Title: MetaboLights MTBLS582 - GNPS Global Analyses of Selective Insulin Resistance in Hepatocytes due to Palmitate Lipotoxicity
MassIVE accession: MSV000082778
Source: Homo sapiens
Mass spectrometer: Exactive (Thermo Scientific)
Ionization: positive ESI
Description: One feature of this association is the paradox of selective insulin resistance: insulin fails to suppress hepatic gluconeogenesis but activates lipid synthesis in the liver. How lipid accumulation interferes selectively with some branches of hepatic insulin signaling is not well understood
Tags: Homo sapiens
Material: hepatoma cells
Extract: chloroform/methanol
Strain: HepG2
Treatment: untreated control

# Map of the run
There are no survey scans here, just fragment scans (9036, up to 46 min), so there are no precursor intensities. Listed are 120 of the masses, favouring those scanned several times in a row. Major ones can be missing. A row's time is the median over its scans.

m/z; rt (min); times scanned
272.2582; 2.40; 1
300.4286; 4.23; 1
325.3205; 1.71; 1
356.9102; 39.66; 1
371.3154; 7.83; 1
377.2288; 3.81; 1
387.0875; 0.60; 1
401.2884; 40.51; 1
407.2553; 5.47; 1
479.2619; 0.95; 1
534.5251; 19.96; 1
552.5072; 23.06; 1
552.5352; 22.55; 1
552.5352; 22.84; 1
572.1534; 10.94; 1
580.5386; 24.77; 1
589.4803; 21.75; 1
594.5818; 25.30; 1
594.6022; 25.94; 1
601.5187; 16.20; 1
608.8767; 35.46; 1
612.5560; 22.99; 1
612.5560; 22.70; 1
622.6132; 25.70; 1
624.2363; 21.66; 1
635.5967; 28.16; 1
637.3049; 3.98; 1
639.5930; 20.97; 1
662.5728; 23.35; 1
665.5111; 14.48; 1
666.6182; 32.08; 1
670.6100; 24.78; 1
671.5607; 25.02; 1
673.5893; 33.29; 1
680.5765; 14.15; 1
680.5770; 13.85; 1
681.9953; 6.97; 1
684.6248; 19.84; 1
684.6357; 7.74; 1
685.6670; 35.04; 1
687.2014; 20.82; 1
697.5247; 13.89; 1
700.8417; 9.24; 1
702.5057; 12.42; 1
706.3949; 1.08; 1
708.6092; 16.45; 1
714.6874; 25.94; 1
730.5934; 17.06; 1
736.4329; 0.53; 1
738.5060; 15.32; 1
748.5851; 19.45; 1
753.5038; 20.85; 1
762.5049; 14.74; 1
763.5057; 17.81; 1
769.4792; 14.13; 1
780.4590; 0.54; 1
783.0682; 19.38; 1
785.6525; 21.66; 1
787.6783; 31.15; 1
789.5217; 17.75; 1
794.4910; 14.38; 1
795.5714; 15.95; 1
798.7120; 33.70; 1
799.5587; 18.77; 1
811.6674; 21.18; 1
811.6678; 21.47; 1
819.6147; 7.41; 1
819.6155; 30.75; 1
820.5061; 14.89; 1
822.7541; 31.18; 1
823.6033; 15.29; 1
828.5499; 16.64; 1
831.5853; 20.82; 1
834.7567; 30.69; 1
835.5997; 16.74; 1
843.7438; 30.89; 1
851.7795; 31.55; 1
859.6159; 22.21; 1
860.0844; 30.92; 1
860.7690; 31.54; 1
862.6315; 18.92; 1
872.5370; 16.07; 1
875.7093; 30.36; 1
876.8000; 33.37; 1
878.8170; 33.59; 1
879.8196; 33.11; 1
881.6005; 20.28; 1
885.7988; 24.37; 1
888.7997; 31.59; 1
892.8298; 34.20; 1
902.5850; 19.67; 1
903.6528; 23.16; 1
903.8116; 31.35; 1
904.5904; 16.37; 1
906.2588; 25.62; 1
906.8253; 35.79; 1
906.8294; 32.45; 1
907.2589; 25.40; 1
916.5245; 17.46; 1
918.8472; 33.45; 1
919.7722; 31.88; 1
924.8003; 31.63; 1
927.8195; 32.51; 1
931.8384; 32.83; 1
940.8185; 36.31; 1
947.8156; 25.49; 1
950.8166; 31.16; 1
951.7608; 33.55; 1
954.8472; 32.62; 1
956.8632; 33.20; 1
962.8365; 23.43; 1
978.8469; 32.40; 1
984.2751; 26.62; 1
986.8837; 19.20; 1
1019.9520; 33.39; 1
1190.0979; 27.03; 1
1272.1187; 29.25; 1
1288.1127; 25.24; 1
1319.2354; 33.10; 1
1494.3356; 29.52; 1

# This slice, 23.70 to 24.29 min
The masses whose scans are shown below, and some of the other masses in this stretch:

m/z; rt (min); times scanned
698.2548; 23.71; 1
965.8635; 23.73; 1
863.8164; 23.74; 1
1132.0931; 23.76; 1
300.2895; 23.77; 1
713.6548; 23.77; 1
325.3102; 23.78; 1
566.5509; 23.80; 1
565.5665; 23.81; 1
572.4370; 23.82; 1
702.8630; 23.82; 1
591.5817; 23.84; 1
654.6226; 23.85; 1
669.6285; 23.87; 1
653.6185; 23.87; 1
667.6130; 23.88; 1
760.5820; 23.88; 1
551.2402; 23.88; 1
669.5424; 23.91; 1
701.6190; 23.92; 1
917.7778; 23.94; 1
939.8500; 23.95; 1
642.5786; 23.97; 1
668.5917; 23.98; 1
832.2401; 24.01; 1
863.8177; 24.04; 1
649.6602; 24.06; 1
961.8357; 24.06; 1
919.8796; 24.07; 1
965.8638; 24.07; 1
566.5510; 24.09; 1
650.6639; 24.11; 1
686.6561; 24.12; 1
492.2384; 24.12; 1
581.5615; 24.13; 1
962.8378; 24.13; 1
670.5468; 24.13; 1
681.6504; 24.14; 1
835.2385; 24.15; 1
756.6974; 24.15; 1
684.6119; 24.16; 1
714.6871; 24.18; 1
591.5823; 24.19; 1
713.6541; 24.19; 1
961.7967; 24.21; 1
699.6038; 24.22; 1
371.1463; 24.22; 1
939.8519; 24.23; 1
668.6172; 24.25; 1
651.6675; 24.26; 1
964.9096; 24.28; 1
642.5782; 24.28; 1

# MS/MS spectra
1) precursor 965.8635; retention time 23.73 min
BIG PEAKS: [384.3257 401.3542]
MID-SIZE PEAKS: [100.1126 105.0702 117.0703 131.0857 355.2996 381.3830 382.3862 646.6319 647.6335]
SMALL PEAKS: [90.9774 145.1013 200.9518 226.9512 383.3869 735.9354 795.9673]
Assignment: Low-mass fragments fit 131.0857 C10H11+, 117.0703 C9H9+, 105.0702 C8H9+, 100.1126 C6H14N+.

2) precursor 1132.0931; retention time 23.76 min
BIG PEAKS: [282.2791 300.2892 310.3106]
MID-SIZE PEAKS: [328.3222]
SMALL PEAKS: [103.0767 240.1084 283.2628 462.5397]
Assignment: The ion is C72H143N2O6+. This ion alone may not settle the call.

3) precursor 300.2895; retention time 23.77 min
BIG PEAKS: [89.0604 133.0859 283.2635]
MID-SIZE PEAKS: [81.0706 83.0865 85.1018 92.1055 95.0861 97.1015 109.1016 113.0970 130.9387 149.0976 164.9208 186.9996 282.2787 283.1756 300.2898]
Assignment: The ion is C18H38NO2+.
Assigned peaks:
- 81.0706 = C6H9+
- 83.0865 = C6H11+
- 85.1018 = C6H13+
- 95.0861 = C7H11+
- 97.1015 = C7H13+
- 109.1016 = C8H13+
- 113.0970 = C7H13O+
- 283.2635 = C18H35O2+
- 300.2898 = C18H38NO2+ (precursor)

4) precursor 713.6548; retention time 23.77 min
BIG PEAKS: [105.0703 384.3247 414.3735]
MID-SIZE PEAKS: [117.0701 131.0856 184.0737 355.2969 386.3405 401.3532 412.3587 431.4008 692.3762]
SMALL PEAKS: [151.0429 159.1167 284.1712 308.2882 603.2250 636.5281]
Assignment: Low-mass fragments fit 131.0856 C10H11+, 117.0701 C9H9+, 105.0703 C8H9+.

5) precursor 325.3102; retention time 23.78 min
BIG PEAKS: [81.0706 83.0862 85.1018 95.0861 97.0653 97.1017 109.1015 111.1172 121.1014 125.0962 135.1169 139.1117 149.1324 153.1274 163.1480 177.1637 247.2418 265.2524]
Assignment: Low-mass fragments fit 153.1274 C10H17O+, 125.0962 C8H13O+, 121.1014 C9H13+, 111.1172 C8H15+, 109.1015 C8H13+, 97.1017 C7H13+, 97.0653 C6H9O+, 95.0861 C7H11+, 85.1018 C6H13+, 83.0862 C6H11+, 81.0706 C6H9+.

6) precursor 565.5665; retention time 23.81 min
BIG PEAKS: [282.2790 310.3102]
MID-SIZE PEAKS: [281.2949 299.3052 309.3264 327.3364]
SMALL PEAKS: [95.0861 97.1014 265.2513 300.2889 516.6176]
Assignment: The ion is C36H73N2O2+.

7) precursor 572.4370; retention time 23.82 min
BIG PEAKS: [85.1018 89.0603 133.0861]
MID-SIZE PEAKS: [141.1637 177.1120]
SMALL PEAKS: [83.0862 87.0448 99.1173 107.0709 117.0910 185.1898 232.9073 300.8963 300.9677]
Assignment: [M+NH4]+ of C28H58O10; a weak lead is CCCCCCCCCCOCCOCCOCCOCCOCCOCCOCCOCCOCCO or something close to it.
Assigned peaks:
- 85.1018 = C6H13+
- 89.0603 = C4H9O2+
- 133.0861 = C6H13O3+
- 141.1637 = C10H21+
- 177.1120 = C8H17O4+
Candidates for C28H58O10 [M+NH4]+, with the chance of each:
- CCCCCCCCCCOCCOCCOCCOCCOCCOCCOCCOCCOCCO: 0.32
- CC(C)CCCCCCCOCCOCCOCCOCCOCCOCCOCCOCCOCCO: 0.04
- not listed: 0.64

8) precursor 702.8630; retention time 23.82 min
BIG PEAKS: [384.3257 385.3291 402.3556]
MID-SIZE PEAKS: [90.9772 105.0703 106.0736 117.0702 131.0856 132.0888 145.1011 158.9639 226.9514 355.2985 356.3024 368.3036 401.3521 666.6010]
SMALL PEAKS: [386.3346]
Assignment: Low-mass fragments fit 131.0856 C10H11+, 117.0702 C9H9+, 105.0703 C8H9+.

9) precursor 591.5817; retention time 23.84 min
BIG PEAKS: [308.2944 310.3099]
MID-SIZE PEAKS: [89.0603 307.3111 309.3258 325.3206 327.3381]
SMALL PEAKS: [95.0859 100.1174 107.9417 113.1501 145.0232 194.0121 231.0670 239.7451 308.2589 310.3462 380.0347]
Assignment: Ion formula probably C38H75N2O2+. This ion alone may not settle the call.

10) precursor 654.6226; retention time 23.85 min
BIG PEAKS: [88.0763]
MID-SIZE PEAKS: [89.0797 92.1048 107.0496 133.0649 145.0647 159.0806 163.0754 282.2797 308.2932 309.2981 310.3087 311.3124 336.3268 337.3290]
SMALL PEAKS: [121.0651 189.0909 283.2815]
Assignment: Low-mass fragments fit 159.0806 C11H11O+, 133.0649 C9H9O+, 107.0496 C7H7O+, 88.0763 C4H10NO+.

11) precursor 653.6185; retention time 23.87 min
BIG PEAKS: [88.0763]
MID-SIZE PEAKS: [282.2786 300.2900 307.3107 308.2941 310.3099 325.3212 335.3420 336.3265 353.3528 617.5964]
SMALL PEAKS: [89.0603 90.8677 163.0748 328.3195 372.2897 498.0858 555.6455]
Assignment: Ion formula probably C40H81N2O4+.
Assigned peaks:
- 88.0763 = C4H10NO+
- 300.2900 = C18H38NO2+
- 336.3265 = C22H42NO+
- 353.3528 = C22H45N2O+

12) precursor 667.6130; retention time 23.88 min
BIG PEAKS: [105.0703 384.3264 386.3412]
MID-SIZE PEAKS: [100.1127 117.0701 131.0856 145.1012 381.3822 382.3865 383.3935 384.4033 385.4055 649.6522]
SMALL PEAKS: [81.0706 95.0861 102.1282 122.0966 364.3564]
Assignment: Low-mass fragments fit 131.0856 C10H11+, 117.0701 C9H9+, 105.0703 C8H9+, 100.1127 C6H14N+.

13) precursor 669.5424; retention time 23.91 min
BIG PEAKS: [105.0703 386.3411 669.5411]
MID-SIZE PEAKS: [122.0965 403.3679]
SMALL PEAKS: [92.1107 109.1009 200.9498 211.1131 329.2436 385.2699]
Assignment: Tentative formulas, best first: C38H73N2O7+, score 0.15. Low-mass fragments fit 122.0965 C8H12N+, 105.0703 C8H9+.

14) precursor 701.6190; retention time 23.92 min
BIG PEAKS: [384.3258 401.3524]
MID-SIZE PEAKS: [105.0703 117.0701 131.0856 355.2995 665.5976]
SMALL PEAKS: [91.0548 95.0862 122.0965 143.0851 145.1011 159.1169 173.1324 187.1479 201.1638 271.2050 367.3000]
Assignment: Ion formula probably C44H81N2O4+.
Assigned peaks:
- 105.0703 = C8H9+
- 117.0701 = C9H9+
- 131.0856 = C10H11+
- 145.1011 = C11H13+
- 367.3000 = C26H39O+
Candidates for C44H80N2O4 [M+H]+, with the chance of each:
- CCCCCCC(O)CCCCCCCCCCC(=O)NCc1cccc(CNC(=O)CCCCCCCCCCC(O)CCCCCC)c1: 0.42
- not listed: 0.58

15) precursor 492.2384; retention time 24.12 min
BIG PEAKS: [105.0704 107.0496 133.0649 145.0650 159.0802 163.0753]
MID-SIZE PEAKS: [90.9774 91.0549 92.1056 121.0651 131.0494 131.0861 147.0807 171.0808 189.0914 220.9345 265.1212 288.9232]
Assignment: C29H34NO6+; most likely C29H30O6 as [M+NH4]+. No structure assigned.
Assigned peaks:
- 91.0549 = C7H7+
- 105.0704 = C8H9+
- 107.0496 = C7H7O+
- 121.0651 = C8H9O+
- 131.0494 = C9H7O+
- 131.0861 = C10H11+
- 133.0649 = C9H9O+
- 145.0650 = C10H9O+
- 147.0807 = C10H11O+
- 159.0802 = C11H11O+
- 163.0753 = C10H11O2+
- 171.0808 = C12H11O+
- 189.0914 = C12H13O2+
Candidates for C29H30O6 [M+NH4]+, with the chance of each:
- c1ccc(OCC2CO2)c(Cc2cccc(Cc3ccccc3OCC3CO3)c2OCC2CO2)c1: 0.09
- CC(c1ccc(OCC2CO2)cc1)(c1ccc(OCC2CO2)cc1)c1ccc(OCC2CO2)cc1: 0.06
- c1cc(OCC2CO2)ccc1Cc1ccc(Cc2ccc(OCC3CO3)cc2)c(OCC2CO2)c1: 0.04
- not listed: 0.81

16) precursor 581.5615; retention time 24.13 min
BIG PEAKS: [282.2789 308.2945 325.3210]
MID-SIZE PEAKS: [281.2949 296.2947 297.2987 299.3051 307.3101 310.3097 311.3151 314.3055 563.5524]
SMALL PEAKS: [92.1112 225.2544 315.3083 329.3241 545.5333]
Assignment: C36H73N2O3+; most likely C36H72N2O3 as [M+H]+. No structure assigned.

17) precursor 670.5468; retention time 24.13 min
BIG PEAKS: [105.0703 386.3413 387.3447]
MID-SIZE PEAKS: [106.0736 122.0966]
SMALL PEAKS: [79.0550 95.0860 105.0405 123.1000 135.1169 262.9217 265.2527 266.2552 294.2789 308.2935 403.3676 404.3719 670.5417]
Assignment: Low-mass fragments fit 122.0966 C8H12N+, 105.0703 C8H9+.

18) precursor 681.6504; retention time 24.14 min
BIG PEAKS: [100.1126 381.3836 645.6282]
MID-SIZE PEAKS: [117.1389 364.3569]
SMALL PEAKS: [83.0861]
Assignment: The ion is C42H85N2O4+.

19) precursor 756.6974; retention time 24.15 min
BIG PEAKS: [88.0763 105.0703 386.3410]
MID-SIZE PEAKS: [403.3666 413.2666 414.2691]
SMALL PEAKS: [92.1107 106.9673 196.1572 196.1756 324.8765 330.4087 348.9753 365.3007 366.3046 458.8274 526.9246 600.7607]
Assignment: Low-mass fragments fit 105.0703 C8H9+, 88.0763 C4H10NO+.

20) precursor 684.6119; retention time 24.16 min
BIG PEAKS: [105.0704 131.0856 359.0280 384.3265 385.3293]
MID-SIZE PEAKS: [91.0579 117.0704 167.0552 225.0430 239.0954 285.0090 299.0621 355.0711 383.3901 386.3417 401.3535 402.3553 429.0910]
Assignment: Low-mass fragments fit 131.0856 C10H11+, 117.0704 C9H9+, 105.0704 C8H9+.

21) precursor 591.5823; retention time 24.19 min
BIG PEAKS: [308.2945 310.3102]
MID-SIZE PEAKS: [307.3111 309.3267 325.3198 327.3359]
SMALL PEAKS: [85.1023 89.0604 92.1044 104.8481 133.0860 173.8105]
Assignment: C38H75N2O2+; most likely C38H74N2O2 as [M+H]+. No structure assigned.

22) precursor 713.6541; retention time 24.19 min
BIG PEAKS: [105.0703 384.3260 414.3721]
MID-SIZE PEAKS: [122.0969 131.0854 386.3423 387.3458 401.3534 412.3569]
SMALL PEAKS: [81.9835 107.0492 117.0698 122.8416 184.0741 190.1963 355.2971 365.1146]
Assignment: Low-mass fragments fit 122.0969 C8H12N+, 105.0703 C8H9+.

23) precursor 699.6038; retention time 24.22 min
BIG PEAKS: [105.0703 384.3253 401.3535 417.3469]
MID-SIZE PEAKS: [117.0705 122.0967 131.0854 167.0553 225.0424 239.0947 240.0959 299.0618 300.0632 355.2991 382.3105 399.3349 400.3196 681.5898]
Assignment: Ion formula probably C44H79N2O4+.
Assigned peaks:
- 105.0703 = C8H9+
- 117.0705 = C9H9+
- 122.0967 = C8H12N+
- 131.0854 = C10H11+
- 239.0947 = C15H13NO2+•
- 401.3535 = C26H45N2O+
Candidates for C44H78N2O4 [M+H]+, with the chance of each:
- CCCCCCC(O)CC=CCCCCCCCC(=O)NCc1cccc(CNC(=O)CCCCCCCCCCC(O)CCCCCC)c1 (in silico): 0.15
- not listed: 0.85

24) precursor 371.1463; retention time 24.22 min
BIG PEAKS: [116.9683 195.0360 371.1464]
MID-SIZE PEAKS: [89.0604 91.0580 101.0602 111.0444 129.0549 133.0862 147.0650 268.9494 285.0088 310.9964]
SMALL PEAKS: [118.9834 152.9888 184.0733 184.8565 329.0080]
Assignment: Likely metal adduct ion.

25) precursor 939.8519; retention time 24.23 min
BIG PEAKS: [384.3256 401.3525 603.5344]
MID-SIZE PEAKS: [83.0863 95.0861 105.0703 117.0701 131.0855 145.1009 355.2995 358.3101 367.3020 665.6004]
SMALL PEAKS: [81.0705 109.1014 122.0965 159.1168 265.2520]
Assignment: Low-mass fragments fit 117.0701 C9H9+, 105.0703 C8H9+, 95.0861 C7H11+, 83.0863 C6H11+.

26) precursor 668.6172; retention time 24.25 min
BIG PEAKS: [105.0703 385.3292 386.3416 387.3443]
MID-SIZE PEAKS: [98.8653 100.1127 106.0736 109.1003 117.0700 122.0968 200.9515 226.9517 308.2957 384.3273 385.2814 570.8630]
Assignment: Low-mass fragments fit 122.0968 C8H12N+, 117.0700 C9H9+, 105.0703 C8H9+, 100.1127 C6H14N+.

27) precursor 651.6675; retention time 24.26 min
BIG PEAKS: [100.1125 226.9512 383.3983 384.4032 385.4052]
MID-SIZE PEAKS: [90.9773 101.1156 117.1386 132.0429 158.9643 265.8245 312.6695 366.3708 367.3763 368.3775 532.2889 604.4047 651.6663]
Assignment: Ion formula probably C42H85N2O2+. What was isolated is the M+2 isotope of that ion.

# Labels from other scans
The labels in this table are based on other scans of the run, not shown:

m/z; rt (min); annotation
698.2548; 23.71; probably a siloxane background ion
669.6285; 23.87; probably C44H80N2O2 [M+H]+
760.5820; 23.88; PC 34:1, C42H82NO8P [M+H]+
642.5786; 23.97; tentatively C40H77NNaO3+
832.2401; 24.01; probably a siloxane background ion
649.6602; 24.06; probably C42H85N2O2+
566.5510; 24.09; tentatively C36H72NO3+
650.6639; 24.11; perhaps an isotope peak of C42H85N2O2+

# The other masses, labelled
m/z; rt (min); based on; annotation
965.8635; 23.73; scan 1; not assigned
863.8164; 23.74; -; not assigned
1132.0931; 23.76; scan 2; probably C72H143N2O6+
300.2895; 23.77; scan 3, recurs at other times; C18H38NO2+ (perhaps background, or a peak's tail)
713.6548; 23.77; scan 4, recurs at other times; not assigned (perhaps background, or a peak's tail)
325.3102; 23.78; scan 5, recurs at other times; not assigned (perhaps background, or a peak's tail)
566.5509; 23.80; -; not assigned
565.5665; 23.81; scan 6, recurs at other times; probably C36H73N2O2+ (perhaps background, or a peak's tail)
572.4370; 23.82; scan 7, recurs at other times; tentatively CCCCCCCCCCOCCOCCOCCOCCOCCOCCOCCOCCOCCO or an isomer, C28H58O10 [M+NH4]+, usually a lab contaminant (perhaps background, or a peak's tail)
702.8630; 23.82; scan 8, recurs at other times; not assigned (perhaps background, or a peak's tail)
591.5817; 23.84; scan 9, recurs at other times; tentatively C38H75N2O2+ (perhaps background, or a peak's tail)
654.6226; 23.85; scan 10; not assigned
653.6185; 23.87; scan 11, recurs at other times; tentatively C40H81N2O4+ (perhaps background, or a peak's tail)
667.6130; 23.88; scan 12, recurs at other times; not assigned (perhaps background, or a peak's tail)
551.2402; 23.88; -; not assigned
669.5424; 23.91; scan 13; not assigned
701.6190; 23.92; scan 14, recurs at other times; tentatively C44H81N2O4+ (perhaps background, or a peak's tail)
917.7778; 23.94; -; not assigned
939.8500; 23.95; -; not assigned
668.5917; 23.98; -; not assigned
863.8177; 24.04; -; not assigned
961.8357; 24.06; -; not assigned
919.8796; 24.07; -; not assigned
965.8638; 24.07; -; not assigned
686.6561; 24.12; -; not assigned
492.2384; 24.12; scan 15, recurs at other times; probably C29H30O6 [M+NH4]+ (perhaps background, or a peak's tail)
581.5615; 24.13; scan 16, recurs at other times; probably C36H72N2O3 [M+H]+ (perhaps background, or a peak's tail)
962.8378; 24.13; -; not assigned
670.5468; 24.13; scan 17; not assigned
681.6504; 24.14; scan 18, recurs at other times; probably C42H85N2O4+ (perhaps background, or a peak's tail)
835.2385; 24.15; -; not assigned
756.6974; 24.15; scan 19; not assigned
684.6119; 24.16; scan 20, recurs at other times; not assigned (perhaps background, or a peak's tail)
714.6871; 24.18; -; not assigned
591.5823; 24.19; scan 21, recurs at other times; probably C38H74N2O2 [M+H]+ (perhaps background, or a peak's tail)
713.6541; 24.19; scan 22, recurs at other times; not assigned (perhaps background, or a peak's tail)
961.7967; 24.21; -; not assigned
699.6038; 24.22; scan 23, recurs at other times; tentatively C44H79N2O4+ (perhaps background, or a peak's tail)
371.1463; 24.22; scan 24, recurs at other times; probably a metal adduct ion (perhaps background, or a peak's tail)
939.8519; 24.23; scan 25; not assigned
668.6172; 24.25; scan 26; not assigned
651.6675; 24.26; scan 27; perhaps an isotope peak of C42H85N2O2+
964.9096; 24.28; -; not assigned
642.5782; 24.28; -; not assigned